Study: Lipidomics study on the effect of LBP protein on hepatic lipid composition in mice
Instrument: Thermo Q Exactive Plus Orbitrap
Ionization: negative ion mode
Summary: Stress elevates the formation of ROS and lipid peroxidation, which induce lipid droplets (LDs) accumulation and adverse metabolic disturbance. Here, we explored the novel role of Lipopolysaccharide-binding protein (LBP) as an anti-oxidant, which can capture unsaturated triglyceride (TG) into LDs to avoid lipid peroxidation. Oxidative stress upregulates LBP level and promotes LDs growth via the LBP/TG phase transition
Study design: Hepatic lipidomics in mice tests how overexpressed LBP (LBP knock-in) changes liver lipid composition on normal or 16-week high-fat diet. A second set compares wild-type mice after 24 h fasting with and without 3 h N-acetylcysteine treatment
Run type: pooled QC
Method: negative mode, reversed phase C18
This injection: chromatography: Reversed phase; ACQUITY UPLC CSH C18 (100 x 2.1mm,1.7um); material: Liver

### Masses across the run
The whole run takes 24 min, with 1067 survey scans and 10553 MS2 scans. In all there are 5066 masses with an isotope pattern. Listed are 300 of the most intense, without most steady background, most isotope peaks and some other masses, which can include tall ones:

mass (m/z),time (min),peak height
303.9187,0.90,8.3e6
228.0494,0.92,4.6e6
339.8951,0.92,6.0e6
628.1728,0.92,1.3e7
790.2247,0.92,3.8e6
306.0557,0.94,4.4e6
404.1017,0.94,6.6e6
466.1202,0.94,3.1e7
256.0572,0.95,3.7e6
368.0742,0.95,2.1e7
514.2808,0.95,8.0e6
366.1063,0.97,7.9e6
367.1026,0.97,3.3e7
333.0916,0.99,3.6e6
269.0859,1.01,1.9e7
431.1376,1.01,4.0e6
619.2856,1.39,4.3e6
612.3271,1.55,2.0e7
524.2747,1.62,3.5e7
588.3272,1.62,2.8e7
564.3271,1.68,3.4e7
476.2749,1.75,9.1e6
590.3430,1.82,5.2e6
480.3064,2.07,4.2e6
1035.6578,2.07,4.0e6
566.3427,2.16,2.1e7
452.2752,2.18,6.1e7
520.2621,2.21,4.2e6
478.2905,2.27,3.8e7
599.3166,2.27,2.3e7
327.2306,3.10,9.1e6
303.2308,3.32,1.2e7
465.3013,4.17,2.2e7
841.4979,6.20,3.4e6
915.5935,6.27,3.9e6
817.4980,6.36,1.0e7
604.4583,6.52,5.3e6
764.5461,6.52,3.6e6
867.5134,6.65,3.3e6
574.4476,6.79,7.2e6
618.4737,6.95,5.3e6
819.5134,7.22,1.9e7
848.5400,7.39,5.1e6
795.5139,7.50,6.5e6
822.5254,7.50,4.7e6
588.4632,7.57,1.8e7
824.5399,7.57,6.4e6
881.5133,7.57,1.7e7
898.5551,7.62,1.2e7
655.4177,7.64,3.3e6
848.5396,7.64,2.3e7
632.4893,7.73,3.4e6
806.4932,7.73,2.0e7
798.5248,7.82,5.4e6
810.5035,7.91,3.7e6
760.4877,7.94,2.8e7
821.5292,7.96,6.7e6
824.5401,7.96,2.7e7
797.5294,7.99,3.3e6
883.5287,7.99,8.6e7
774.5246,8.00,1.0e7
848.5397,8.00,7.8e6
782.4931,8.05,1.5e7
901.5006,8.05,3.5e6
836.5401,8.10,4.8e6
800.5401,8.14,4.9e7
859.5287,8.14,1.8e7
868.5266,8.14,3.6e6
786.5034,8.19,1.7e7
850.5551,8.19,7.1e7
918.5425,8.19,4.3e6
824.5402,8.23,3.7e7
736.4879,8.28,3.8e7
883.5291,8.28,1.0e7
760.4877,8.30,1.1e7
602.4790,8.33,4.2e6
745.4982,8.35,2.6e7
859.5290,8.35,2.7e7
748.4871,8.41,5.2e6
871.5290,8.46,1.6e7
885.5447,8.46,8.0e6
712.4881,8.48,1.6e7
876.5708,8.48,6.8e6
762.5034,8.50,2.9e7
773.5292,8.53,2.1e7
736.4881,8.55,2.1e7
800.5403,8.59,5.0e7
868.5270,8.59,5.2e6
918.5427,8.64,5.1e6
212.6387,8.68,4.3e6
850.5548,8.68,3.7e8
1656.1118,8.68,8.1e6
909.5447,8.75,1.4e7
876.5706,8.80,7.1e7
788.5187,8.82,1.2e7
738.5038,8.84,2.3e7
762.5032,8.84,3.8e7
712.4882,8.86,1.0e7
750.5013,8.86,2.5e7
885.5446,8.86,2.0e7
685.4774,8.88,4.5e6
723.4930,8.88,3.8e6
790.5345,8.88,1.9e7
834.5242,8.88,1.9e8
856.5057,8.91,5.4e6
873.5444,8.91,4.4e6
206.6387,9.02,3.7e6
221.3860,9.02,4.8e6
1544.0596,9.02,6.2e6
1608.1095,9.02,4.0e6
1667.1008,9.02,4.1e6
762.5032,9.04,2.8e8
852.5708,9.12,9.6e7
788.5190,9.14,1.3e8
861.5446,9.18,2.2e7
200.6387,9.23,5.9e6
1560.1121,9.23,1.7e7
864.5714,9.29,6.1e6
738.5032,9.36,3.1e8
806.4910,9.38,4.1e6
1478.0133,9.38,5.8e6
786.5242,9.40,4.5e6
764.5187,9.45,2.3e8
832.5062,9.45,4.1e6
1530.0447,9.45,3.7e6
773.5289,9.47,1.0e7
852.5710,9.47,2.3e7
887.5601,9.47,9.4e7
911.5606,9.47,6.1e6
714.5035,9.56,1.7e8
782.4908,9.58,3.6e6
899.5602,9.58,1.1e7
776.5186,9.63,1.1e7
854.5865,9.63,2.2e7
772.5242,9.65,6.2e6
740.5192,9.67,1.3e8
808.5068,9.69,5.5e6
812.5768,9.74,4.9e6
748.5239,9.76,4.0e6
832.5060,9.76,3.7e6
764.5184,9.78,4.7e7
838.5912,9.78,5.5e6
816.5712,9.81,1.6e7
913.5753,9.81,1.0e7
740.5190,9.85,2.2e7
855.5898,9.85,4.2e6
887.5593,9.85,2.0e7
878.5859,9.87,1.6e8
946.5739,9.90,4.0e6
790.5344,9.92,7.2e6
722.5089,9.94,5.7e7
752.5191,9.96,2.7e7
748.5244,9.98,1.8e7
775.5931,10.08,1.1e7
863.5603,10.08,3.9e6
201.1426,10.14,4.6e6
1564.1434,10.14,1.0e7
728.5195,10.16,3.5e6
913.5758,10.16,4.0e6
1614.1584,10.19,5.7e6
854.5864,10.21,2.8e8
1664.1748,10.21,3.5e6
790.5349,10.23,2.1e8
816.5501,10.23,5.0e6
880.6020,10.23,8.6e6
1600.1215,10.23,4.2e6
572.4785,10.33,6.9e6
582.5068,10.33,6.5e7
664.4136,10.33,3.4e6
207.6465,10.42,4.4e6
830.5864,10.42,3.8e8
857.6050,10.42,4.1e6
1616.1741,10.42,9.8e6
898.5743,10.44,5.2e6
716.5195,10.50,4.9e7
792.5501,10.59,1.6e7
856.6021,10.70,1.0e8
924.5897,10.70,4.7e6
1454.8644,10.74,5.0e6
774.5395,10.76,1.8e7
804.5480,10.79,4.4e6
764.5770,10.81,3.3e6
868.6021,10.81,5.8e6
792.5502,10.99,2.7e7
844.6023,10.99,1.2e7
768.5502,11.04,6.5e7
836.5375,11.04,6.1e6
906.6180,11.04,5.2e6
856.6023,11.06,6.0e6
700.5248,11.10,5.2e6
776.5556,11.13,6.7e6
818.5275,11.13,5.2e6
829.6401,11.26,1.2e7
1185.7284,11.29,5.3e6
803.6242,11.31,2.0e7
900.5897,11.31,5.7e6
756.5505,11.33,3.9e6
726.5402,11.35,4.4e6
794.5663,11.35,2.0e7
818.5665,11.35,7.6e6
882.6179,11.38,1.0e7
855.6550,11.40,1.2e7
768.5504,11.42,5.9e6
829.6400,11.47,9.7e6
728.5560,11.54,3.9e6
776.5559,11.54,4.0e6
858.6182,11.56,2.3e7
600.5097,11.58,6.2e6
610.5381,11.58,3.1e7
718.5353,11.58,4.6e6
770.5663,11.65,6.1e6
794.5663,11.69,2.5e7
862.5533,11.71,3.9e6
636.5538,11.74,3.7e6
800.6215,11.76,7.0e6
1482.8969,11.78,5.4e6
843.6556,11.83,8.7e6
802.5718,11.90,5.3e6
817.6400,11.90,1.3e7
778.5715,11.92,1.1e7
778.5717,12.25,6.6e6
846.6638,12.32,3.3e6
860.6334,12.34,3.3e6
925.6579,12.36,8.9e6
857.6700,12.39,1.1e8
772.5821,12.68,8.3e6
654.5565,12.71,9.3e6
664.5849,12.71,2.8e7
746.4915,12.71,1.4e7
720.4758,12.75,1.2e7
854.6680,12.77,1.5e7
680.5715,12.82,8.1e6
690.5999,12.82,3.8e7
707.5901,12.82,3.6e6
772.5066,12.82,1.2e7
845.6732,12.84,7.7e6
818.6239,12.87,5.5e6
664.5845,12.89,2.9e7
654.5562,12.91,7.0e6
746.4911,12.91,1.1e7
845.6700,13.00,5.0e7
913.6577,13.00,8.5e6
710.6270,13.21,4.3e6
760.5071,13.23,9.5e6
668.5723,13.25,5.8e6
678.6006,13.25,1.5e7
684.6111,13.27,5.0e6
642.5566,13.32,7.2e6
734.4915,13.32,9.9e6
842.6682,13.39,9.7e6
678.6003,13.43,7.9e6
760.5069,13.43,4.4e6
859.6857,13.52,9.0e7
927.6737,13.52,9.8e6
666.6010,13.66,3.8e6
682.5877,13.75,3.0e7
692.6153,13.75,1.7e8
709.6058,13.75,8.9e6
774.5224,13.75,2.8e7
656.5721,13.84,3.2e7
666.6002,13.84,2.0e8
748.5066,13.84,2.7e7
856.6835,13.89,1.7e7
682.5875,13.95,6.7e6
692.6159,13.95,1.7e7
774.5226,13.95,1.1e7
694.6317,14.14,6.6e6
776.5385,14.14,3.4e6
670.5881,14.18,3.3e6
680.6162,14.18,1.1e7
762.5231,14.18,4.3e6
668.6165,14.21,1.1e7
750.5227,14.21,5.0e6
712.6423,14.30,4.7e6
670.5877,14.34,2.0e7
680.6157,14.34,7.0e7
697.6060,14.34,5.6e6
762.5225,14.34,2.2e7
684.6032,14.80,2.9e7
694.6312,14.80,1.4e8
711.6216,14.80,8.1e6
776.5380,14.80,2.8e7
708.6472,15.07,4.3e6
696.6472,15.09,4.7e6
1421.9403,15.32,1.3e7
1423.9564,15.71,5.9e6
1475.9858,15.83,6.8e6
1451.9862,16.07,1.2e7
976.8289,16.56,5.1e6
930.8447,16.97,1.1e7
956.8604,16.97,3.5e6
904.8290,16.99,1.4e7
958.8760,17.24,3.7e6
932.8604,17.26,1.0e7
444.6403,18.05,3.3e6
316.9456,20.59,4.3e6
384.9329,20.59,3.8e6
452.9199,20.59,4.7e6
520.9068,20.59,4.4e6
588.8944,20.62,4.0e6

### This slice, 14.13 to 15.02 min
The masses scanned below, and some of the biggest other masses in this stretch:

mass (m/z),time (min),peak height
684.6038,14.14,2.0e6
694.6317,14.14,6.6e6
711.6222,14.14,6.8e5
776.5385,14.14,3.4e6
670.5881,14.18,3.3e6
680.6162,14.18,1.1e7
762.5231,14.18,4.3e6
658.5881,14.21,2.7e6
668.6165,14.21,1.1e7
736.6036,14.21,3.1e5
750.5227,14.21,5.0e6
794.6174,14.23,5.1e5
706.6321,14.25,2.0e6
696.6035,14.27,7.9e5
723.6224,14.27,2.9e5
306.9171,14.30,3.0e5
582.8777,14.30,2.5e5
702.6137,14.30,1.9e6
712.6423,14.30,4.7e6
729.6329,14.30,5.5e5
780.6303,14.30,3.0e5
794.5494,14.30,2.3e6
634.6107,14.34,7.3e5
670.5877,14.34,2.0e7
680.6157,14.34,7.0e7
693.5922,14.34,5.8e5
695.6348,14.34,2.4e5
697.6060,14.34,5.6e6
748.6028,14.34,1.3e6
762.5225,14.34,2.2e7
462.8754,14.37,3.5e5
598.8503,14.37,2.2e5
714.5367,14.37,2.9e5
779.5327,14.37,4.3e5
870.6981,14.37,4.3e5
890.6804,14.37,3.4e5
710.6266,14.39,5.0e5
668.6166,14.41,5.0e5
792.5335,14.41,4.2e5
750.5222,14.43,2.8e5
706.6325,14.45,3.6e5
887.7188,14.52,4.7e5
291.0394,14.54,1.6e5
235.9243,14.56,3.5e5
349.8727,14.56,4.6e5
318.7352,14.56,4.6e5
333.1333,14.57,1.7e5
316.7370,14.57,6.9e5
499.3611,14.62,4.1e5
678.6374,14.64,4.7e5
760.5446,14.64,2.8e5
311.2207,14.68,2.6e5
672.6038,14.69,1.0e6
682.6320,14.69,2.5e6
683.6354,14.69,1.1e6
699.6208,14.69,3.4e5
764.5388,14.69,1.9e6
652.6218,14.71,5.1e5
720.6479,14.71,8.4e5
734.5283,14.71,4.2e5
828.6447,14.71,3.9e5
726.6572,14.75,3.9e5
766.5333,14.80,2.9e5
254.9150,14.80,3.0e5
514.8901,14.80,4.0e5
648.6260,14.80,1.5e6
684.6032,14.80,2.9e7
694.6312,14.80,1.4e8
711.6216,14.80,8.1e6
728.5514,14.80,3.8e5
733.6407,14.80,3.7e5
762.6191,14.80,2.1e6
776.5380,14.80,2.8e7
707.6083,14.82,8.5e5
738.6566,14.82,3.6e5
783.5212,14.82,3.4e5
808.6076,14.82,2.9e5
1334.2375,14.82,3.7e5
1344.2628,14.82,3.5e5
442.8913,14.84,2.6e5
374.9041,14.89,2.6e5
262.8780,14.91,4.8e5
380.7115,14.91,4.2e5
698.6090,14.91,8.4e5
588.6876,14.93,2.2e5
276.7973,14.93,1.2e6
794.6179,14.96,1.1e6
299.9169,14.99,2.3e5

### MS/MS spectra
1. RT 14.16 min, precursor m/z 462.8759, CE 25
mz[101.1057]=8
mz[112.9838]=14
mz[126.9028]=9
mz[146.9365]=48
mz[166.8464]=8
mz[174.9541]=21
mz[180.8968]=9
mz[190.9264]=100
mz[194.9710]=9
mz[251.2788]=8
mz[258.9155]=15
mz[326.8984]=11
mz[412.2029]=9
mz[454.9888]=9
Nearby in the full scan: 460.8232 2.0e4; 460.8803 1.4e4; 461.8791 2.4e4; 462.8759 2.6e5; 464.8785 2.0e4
Likely inorganic or metal-containing ion. Confidence 0.80.

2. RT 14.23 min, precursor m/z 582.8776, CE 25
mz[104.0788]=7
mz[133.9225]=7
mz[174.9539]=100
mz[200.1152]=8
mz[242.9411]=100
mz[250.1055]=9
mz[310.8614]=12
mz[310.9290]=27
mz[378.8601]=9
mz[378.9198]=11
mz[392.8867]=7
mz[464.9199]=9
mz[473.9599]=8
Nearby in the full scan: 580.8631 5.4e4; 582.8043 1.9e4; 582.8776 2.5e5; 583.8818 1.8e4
Likely inorganic or metal-containing ion. Confidence 0.80.

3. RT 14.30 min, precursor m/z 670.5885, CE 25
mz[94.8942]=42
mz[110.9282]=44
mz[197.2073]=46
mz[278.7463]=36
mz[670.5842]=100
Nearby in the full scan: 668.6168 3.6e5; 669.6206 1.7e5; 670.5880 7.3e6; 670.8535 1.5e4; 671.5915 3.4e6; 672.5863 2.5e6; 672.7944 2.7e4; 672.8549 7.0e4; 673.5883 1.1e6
Likely inorganic or metal-containing ion. Confidence 0.65.

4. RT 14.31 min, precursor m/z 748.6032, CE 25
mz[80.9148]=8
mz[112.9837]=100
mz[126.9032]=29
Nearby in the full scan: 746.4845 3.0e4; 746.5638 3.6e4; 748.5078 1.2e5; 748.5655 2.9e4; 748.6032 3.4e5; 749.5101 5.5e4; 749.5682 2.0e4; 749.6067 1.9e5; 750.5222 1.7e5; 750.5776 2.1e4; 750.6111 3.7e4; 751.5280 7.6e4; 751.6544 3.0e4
Ion formula C43H83NNaO7-; adduct and structure open. This ion alone may not settle the call. Some main peaks are unassigned, so the spectrum may be mixed.

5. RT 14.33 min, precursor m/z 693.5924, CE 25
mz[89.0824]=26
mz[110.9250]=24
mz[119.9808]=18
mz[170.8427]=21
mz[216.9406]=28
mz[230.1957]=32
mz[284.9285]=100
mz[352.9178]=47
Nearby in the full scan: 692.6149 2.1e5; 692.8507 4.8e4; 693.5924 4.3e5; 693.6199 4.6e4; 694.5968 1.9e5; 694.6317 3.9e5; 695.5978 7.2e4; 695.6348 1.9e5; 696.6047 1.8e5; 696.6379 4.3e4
Likely inorganic or metal-containing ion. Confidence 0.65.

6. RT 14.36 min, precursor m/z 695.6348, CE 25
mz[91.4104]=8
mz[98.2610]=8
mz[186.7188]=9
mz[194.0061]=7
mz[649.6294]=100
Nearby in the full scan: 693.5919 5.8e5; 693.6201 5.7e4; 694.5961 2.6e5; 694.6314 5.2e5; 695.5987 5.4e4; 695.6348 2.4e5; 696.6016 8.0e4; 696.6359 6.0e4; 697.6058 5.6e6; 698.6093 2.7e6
Ion formula C43H84NO5-; adduct and structure open. The selected precursor is its M+1 isotope peak.

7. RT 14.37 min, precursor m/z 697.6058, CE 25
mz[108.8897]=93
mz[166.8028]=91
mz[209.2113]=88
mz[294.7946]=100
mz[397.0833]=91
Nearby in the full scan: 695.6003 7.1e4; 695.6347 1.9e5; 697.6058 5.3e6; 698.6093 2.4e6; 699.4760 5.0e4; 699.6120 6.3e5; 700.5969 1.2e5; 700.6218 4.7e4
Likely inorganic or metal-containing ion. Confidence 0.65.

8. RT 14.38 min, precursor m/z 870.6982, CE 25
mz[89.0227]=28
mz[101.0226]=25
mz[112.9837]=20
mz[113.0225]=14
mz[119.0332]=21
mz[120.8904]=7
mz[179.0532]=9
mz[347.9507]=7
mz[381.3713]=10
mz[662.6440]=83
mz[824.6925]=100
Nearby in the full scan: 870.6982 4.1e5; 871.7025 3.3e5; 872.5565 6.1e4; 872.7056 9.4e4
Ion formula C50H96NO10-; adduct and structure open. Confidence 0.97. Class: Sphingolipids. A better scan would help confirm this.
Fragment ions: m/z 89.0227 C3H5O3-; m/z 119.0332 C4H7O4-; m/z 381.3713 C25H49O2-; m/z 824.6925 C49H94NO8-

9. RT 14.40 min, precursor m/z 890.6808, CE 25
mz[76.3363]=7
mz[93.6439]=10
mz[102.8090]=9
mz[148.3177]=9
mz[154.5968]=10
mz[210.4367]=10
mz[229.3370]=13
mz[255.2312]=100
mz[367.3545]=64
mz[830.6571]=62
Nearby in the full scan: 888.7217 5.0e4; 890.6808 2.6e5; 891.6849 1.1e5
Likely formula C48H96NO8P ([M+HCOO]-, ion C49H97NO10P-). Confidence 0.97. Class: Glycerophospholipids.
Fragment ions: m/z 255.2312 C16H31O2-; m/z 367.3545 C24H47O2-; m/z 830.6571 C47H93NO8P-

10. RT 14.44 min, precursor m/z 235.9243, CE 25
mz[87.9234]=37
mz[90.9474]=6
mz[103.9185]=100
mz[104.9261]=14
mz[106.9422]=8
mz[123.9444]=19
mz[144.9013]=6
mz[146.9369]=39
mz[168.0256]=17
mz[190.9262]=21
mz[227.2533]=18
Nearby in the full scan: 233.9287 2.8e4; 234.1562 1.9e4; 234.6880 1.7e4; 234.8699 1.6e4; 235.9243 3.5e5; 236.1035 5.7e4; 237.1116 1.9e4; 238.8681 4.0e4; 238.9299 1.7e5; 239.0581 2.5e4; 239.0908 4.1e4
Likely inorganic or metal-containing ion. Confidence 0.80.

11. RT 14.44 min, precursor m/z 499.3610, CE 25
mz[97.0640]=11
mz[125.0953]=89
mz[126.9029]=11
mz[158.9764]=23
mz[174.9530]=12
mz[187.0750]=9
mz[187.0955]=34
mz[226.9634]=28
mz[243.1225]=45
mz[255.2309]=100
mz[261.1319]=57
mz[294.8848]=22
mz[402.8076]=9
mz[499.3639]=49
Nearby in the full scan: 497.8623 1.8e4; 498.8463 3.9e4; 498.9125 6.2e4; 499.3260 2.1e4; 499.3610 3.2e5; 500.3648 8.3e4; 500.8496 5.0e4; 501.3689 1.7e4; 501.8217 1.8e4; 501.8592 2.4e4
Ranked ion formulas (unconfirmed): C22H52N4O6P-, score 0.31. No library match.

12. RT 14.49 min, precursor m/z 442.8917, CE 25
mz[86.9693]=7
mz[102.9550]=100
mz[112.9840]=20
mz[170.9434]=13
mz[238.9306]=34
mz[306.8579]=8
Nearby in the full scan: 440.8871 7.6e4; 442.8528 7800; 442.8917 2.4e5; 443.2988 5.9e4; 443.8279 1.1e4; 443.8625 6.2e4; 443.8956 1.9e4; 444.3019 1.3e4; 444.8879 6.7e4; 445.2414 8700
Likely inorganic or metal-containing ion. Confidence 0.80.

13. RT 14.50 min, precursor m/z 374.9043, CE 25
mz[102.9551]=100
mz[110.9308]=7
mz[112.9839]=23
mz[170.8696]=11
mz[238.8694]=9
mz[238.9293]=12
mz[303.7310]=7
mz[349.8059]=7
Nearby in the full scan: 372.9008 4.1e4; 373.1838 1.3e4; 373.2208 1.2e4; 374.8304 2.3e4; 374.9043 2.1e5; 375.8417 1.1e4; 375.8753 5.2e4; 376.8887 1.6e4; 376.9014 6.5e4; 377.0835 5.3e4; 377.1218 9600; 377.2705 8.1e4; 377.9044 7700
Probably not a sample metabolite as such: salt cluster ion, C5H5O10ClNa5-. Confidence 0.97.

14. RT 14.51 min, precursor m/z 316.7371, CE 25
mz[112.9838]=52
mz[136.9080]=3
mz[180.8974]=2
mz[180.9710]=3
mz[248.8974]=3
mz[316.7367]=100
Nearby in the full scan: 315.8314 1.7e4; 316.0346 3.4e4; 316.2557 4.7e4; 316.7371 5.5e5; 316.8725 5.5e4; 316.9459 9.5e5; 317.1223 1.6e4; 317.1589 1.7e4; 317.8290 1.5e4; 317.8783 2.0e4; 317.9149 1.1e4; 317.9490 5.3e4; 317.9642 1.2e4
Likely inorganic or metal-containing ion. Confidence 0.80. The spectrum may be mixed.

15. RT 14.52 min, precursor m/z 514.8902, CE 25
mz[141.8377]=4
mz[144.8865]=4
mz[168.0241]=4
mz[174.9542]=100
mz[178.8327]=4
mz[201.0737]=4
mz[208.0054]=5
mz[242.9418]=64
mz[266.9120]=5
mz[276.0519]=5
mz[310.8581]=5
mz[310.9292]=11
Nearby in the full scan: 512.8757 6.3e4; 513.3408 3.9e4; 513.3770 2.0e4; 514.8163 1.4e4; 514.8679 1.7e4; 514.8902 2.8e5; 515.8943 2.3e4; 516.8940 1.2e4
Likely inorganic or metal-containing ion. Confidence 0.80.

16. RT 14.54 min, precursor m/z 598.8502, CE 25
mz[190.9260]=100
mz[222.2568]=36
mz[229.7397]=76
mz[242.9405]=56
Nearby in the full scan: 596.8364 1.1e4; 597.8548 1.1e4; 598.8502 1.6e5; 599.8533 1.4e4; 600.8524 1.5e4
Likely inorganic or metal-containing ion. Confidence 0.65.

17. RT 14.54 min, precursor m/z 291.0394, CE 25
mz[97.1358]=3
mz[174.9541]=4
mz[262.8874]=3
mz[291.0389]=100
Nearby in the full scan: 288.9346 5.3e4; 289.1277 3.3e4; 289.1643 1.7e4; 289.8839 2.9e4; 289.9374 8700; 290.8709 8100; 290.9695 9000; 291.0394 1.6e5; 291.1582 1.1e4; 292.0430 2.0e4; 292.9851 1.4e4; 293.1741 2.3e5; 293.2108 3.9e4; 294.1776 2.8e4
Likely inorganic or metal-containing ion. A better scan would help confirm this. Confidence 0.78.

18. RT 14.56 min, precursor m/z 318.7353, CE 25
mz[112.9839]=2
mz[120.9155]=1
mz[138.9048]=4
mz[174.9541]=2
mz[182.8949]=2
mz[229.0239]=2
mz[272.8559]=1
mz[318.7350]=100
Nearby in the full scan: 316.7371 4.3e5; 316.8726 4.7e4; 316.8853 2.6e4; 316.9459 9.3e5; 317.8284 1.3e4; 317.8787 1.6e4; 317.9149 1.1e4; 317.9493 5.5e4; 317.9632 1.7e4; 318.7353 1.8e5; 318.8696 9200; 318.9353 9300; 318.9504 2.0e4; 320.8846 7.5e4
Likely inorganic or metal-containing ion. Confidence 0.80.

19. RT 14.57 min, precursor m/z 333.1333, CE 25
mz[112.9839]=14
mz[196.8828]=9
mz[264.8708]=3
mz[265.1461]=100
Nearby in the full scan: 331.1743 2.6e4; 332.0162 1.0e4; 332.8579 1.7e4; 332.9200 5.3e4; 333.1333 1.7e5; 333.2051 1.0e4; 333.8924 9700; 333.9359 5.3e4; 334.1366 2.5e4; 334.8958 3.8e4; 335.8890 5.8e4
Tentatively Dodecyl sulfate, CCCCCCCCCCCCOS(=O)(=O)O or a related isomer (C12H26O4S, [M-H+HCOONa]-). This ion alone may not settle the call. Confidence 0.53.
Fragment ions: m/z 112.9839 C2H2NaO4-; m/z 265.1461 C12H25O4S-

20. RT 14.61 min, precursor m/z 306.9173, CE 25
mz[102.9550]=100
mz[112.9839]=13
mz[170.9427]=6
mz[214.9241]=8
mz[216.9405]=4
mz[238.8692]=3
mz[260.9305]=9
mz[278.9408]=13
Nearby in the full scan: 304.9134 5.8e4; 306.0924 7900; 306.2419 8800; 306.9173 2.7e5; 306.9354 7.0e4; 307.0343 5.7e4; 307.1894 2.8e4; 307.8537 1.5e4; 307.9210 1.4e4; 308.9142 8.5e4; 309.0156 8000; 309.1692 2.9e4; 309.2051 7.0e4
Likely inorganic or metal-containing ion. Confidence 0.80.

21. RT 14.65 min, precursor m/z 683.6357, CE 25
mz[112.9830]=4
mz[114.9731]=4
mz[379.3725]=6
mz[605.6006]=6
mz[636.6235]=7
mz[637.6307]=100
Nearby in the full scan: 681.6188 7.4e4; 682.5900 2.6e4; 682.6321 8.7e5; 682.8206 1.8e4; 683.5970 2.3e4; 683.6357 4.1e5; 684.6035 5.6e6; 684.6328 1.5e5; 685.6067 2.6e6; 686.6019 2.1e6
Ion formula C42H84NO5-; adduct and structure open. The selected precursor is its M+1 isotope peak.

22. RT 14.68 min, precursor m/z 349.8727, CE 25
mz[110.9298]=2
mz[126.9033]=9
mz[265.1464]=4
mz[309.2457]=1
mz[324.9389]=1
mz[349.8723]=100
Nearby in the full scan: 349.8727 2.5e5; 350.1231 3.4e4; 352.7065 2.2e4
Likely inorganic or metal-containing ion. Confidence 0.65.

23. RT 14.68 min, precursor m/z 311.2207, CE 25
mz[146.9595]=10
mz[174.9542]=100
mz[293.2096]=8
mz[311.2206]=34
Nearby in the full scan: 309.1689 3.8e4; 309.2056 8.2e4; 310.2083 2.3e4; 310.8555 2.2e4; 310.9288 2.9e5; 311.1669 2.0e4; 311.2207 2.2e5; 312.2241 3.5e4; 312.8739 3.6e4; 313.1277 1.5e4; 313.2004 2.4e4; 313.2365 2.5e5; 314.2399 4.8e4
Tentative composition C18H31O4-. Some main peaks are unassigned, so the spectrum may be mixed. The spectrum may be mixed.

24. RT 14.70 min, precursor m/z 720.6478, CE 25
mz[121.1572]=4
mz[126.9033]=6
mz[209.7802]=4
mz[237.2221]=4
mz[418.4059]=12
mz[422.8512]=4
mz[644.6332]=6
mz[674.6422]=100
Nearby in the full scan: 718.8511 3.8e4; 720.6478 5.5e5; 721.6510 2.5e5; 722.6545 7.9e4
Ion formula C45H86NO5-; adduct and structure open. A better scan would help confirm this. Confidence 0.94.
Fragment ions: m/z 674.6422 C44H84NO3-

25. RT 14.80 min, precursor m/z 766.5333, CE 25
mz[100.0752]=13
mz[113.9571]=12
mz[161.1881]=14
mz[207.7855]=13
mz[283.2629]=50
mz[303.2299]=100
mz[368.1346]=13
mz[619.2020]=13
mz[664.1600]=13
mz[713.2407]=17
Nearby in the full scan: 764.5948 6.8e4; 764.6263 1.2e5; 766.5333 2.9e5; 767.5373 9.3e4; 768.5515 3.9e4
Tentative composition C43H77NO8P-. Confidence 0.58.
Fragment ions: m/z 100.0752 C5H10NO-; m/z 283.2629 C18H35O2-; m/z 303.2299 C20H31O2-

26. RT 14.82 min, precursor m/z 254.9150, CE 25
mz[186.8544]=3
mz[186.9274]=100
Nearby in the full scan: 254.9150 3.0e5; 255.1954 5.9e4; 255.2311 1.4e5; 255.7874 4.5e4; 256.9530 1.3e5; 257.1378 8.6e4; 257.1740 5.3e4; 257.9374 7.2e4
Likely inorganic or metal-containing ion. A better scan would help confirm this. Confidence 0.78.

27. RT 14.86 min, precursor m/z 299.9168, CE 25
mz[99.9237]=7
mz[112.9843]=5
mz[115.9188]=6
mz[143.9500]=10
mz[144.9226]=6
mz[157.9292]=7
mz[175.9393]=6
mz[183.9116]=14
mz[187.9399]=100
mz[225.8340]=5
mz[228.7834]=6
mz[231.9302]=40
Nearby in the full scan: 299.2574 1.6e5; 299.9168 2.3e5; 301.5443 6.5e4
Likely inorganic or metal-containing ion. Confidence 0.80.

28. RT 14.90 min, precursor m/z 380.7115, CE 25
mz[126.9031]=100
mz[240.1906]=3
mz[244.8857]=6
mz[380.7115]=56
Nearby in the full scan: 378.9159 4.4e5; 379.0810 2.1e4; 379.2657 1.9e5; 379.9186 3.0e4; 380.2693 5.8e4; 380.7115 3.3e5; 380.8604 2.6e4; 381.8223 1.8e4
Likely inorganic or metal-containing ion. Confidence 0.65.

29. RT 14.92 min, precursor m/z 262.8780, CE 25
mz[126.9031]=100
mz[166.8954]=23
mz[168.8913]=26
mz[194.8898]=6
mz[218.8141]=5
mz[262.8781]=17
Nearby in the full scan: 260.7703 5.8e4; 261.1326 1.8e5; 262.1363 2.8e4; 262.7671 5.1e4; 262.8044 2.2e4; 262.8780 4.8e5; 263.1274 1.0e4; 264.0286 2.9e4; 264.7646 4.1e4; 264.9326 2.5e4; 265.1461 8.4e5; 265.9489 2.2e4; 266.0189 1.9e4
Likely inorganic or metal-containing ion. Confidence 0.80.

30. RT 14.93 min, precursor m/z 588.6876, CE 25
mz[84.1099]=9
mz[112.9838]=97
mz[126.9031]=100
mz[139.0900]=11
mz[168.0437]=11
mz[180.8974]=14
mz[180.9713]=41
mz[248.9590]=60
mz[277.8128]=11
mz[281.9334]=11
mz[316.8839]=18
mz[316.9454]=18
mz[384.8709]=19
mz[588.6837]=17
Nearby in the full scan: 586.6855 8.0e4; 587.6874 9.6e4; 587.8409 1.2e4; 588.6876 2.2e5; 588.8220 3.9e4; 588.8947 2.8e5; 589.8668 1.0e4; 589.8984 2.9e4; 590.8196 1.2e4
Likely inorganic or metal-containing ion. Confidence 0.80. The spectrum may be mixed.

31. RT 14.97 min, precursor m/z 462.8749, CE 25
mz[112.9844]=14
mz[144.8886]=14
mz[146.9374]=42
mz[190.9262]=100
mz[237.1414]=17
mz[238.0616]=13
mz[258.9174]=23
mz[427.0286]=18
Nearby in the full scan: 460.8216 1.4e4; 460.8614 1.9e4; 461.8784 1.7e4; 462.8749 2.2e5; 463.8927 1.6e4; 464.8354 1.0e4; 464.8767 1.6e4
Likely inorganic or metal-containing ion. A better scan would help confirm this. Confidence 0.78.

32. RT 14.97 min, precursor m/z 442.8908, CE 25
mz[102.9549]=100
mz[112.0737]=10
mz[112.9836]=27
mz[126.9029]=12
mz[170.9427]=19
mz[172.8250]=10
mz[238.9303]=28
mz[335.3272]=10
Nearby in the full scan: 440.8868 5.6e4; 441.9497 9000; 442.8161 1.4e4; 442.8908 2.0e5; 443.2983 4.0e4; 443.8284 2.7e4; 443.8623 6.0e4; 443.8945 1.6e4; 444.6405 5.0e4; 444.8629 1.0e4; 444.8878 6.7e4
Likely inorganic or metal-containing ion. Confidence 0.80.

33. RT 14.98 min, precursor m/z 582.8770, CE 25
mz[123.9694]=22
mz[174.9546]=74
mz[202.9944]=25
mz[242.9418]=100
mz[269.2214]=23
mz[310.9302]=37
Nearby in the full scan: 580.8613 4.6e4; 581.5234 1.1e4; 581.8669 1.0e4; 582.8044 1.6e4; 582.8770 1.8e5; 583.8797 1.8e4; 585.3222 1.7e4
Likely inorganic or metal-containing ion. A better scan would help confirm this. Confidence 0.78.

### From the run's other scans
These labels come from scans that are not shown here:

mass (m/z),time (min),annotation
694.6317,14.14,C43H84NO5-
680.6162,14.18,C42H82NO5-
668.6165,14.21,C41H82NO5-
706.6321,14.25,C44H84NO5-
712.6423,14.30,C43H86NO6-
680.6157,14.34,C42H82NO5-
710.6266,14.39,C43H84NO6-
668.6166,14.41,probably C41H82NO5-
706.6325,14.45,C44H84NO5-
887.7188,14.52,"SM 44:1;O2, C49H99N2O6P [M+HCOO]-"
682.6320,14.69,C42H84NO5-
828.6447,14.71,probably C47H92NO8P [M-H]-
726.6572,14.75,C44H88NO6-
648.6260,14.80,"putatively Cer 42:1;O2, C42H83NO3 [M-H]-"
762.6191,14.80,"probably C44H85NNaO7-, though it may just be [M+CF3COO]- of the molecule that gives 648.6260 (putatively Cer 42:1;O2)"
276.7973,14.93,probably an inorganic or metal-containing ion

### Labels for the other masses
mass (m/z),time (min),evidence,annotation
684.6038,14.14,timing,probably [M+Cl]- of the molecule that gives 694.6317 (C42H83NO3)
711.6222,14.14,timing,probably [M+NO3]- of the molecule that gives 694.6317 (C42H83NO3)
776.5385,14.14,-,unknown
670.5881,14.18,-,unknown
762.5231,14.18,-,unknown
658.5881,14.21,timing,probably [M+Cl]- of the molecule that gives 668.6165 (C40H81NO3)
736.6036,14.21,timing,probably [M+HCOO+HCOONa]- of the molecule that gives 668.6165 (C40H81NO3)
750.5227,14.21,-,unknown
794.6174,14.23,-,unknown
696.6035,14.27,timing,probably [M+Cl]- of the molecule that gives 706.6321 (C43H83NO3)
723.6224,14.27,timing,probably [M+NO3]- of the molecule that gives 706.6321 (C43H83NO3)
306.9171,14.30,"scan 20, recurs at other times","probably an inorganic or metal-containing ion (perhaps background, or a peak's tail)"
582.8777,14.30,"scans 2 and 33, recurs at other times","probably an inorganic or metal-containing ion (perhaps background, or a peak's tail)"
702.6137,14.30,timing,probably [M+Cl]- of the molecule that gives 712.6423 (C42H85NO4)
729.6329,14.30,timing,probably [M+NO3]- of the molecule that gives 712.6423 (C42H85NO4)
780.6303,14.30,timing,probably [M+HCOO+HCOONa]- of the molecule that gives 712.6423 (C42H85NO4)
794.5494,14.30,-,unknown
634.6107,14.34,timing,probably [M-H]- of the molecule that gives 680.6157 (C41H81NO3)
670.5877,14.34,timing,probably [M+Cl]- of the molecule that gives 680.6157 (C41H81NO3)
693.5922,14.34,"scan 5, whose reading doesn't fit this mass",unknown
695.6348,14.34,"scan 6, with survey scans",probably an isotope peak of 694.6313
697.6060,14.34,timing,probably [M+NO3]- of the molecule that gives 680.6157 (C41H81NO3)
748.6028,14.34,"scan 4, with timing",probably [M+HCOO+HCOONa]- of the molecule that gives 680.6157 (C41H81NO3)
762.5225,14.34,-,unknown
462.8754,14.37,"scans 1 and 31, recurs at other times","probably an inorganic or metal-containing ion (perhaps background, or a peak's tail)"
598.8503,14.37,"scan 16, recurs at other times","probably an inorganic or metal-containing ion (perhaps background, or a peak's tail)"
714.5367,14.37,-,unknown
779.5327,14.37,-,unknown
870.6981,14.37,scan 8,probably C50H96NO10-
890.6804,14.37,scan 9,probably C48H96NO8P [M+HCOO]-
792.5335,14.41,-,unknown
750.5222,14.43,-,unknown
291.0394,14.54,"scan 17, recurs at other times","probably an inorganic or metal-containing ion (perhaps background, or a peak's tail)"
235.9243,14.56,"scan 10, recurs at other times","probably an inorganic or metal-containing ion (perhaps background, or a peak's tail)"
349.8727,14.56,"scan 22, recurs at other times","probably an inorganic or metal-containing ion (perhaps background, or a peak's tail)"
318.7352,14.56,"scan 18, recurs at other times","probably an inorganic or metal-containing ion (perhaps background, or a peak's tail)"
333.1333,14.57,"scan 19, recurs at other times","tentatively Dodecyl sulfate or an isomer, C12H26O4S [M-H+HCOONa]-, usually a lab contaminant (perhaps background, or a peak's tail)"
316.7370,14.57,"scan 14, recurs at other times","probably an inorganic or metal-containing ion (perhaps background, or a peak's tail)"
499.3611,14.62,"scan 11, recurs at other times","unknown (perhaps background, or a peak's tail)"
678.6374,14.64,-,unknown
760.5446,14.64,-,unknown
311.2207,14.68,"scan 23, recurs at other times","tentatively C18H31O4- (the spectrum may be mixed) (perhaps background, or a peak's tail)"
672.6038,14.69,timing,probably [M+Cl]- of the molecule that gives 682.6320 (C41H83NO3)
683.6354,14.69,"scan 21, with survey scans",probably an isotope peak of 682.6320
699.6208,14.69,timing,probably [M+NO3]- of the molecule that gives 682.6320 (C41H83NO3)
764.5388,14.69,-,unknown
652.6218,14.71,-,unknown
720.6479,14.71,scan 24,probably C45H86NO5-
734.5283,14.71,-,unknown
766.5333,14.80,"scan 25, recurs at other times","tentatively C43H77NO8P- (perhaps background, or a peak's tail)"
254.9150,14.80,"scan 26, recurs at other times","probably an inorganic or metal-containing ion (perhaps background, or a peak's tail)"
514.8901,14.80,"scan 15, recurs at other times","probably an inorganic or metal-containing ion (perhaps background, or a peak's tail)"
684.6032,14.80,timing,probably [M+Cl]- of the molecule that gives 648.6260 (putatively Cer 42:1;O2)
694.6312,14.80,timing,probably [M+HCOO]- of the molecule that gives 648.6260 (putatively Cer 42:1;O2)
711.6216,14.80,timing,probably [M+NO3]- of the molecule that gives 648.6260 (putatively Cer 42:1;O2)
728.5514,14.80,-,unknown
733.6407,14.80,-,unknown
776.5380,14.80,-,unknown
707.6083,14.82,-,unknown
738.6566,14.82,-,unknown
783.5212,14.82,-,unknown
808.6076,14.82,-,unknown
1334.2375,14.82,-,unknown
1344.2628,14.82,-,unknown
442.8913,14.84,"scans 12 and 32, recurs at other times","probably an inorganic or metal-containing ion (perhaps background, or a peak's tail)"
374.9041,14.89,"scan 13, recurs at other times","probably a salt cluster ion (perhaps background, or a peak's tail)"
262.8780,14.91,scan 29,probably an inorganic or metal-containing ion
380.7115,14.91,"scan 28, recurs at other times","probably an inorganic or metal-containing ion (perhaps background, or a peak's tail)"
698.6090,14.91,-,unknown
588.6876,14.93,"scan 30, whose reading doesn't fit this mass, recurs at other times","unknown (perhaps background, or a peak's tail)"
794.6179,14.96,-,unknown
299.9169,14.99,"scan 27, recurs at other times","probably an inorganic or metal-containing ion (perhaps background, or a peak's tail)"

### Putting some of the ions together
- At 14.14 min, 3 masses probably come from one molecule, C42H83NO3: 694.6317 [M+HCOO]-, 684.6038 [M+Cl]- and 711.6222 [M+NO3]-.
- At 14.21 min, 3 masses probably come from one molecule, C40H81NO3: 668.6165 [M+HCOO]-, 658.5881 [M+Cl]- and 736.6036 [M+HCOO+HCOONa]-.
- At 14.25 min, 3 masses probably come from one molecule, C43H83NO3: 706.6321 [M+HCOO]-, 696.6035 [M+Cl]- and 723.6224 [M+NO3]-.
- At 14.30 min, 4 masses probably come from one molecule, C42H85NO4: 712.6423 [M+HCOO]-, 702.6137 [M+Cl]-, 729.6329 [M+NO3]- and 780.6303 [M+HCOO+HCOONa]-.
- At 14.34 min, 5 masses probably come from one molecule, C41H81NO3: 680.6157 [M+HCOO]-, 634.6107 [M-H]-, 670.5877 [M+Cl]-, 697.6060 [M+NO3]- and 748.6028 [M+HCOO+HCOONa]-.
- At 14.69 min, 3 masses probably come from one molecule, C41H83NO3: 682.6320 [M+HCOO]-, 672.6038 [M+Cl]- and 699.6208 [M+NO3]-.
- At 14.80 min, 4 masses probably come from one molecule, putatively Cer 42:1;O2 (C42H83NO3): 648.6260 [M-H]-, 694.6312 [M+HCOO]-, 684.6032 [M+Cl]- and 711.6216 [M+NO3]-.